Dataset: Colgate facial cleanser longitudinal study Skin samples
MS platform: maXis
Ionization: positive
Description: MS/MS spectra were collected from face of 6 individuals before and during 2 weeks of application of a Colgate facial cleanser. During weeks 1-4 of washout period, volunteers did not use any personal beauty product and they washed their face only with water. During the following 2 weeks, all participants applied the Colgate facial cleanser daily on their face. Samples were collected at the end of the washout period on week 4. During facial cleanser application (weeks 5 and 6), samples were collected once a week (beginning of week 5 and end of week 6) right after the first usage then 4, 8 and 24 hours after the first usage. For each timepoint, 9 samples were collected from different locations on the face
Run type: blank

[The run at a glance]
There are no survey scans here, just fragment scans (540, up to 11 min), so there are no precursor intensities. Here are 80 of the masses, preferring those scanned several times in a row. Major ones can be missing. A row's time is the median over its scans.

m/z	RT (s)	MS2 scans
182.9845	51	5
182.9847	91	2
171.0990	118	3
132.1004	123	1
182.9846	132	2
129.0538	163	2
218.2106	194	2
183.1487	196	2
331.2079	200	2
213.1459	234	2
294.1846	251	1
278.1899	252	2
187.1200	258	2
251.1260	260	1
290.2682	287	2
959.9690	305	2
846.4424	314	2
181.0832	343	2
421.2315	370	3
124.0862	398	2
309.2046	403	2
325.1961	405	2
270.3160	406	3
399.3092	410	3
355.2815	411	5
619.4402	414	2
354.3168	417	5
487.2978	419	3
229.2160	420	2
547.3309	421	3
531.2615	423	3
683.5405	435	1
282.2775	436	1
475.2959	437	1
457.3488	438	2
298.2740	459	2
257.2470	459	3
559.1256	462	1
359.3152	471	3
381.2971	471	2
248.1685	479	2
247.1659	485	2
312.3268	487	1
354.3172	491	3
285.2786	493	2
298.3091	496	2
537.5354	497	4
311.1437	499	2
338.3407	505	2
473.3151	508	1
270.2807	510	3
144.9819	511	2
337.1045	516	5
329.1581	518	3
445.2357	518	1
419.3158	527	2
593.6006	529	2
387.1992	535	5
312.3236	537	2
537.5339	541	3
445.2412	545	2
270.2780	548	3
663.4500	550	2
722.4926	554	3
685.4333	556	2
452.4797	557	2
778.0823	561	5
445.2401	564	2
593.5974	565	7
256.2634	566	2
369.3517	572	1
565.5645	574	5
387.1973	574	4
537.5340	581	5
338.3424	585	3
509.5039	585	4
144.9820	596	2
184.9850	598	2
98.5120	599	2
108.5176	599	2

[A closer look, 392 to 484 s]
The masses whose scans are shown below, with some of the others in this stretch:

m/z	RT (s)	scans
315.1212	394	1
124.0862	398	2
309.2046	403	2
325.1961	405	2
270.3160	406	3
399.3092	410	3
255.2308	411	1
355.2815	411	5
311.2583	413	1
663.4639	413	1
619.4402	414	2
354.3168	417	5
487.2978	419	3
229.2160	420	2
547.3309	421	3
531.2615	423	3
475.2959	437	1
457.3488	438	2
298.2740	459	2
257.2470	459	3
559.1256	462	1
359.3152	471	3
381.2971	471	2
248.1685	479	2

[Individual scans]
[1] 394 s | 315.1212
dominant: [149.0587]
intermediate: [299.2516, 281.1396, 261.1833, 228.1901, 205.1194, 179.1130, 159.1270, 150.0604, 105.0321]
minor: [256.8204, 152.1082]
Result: Ion formula probably C18H19O5+. This scan alone may not settle the call.

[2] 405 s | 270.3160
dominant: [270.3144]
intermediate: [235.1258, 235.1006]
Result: Ion formula probably C18H40N+. This scan alone may not settle the call.

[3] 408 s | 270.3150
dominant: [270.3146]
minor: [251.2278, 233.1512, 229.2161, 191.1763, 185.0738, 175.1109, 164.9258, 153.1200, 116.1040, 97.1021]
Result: Ion formula probably C18H40N+.

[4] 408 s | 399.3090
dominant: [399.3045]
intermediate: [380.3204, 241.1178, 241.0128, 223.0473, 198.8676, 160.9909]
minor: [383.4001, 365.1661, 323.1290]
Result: Ion formula probably C21H44NaO5+. Another ion of the same compound would help confirm this.

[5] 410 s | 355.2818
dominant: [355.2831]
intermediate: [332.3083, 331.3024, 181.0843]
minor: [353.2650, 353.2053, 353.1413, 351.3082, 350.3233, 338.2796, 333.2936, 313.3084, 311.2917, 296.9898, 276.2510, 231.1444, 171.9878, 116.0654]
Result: Ion formula C21H39O4+; adduct and structure open. This scan alone may not settle the call.

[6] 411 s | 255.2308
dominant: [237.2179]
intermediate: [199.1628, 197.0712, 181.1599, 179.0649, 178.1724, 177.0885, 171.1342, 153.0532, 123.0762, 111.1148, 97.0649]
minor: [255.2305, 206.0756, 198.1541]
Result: Likely formula C16H30O2 ([M+H]+, ion C16H31O2+).

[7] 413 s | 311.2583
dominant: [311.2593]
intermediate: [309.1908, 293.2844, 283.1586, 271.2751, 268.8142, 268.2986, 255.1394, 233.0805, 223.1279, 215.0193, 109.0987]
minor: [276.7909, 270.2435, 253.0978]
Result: Ion formula probably C19H35O3+. This scan alone may not settle the call. Much of the strong signal is not assigned to this ion.

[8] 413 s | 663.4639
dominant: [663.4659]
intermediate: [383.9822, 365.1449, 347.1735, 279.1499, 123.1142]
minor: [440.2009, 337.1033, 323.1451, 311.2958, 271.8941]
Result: Ion formula probably C33H68NaO11+. Another ion of the same compound would help confirm this.

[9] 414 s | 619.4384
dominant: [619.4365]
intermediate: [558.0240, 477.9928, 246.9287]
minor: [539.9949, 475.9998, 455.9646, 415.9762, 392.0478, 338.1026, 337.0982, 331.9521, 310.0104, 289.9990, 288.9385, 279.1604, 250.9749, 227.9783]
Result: Ion formula probably C31H64NaO10+. Another ion of the same compound would help confirm this.

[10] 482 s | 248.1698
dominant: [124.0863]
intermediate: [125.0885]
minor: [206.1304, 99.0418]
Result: Likely formula C12H18N6 ([M+H]+, ion C12H19N6+). The selected precursor is its M+1 isotope peak. (p = 0.89)

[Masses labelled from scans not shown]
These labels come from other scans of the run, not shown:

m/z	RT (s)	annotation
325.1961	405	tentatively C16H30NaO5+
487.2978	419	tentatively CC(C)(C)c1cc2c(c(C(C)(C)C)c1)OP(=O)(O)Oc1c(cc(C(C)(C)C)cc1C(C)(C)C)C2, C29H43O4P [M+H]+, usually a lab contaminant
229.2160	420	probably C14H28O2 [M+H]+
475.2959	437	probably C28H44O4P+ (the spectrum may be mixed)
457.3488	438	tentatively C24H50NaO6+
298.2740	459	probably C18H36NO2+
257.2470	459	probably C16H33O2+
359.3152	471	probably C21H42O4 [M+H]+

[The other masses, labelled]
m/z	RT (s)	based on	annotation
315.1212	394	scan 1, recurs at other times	tentatively C18H19O5+ (perhaps background, or a peak's tail)
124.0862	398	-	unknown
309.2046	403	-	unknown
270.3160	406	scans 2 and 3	tentatively C18H40N+
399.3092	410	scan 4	tentatively C21H44NaO5+
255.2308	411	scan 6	probably C16H30O2 [M+H]+
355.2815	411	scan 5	probably C21H39O4+
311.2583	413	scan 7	tentatively C19H35O3+ (the spectrum may be mixed)
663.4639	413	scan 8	tentatively C33H68NaO11+
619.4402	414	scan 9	tentatively C31H64NaO10+
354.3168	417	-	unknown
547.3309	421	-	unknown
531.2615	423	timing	probably [M+2Na-H]+ of the molecule that gives 487.2978 (C29H43O4P), usually a lab contaminant
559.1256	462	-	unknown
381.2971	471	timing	probably [M+Na]+ of the molecule that gives 359.3152 (C21H42O4)
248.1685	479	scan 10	perhaps an isotope peak of C12H19N6+

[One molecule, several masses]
- At 419 s, 2 masses probably come from one molecule, tentatively CC(C)(C)c1cc2c(c(C(C)(C)C)c1)OP(=O)(O)Oc1c(cc(C(C)(C)C)cc1C(C)(C)C)C2 (C29H43O4P), usually a lab contaminant: 487.2978 [M+H]+ and 531.2615 [M+2Na-H]+.
- At 471 s, 2 masses probably come from one molecule, C21H42O4: 359.3152 [M+H]+ and 381.2971 [M+Na]+.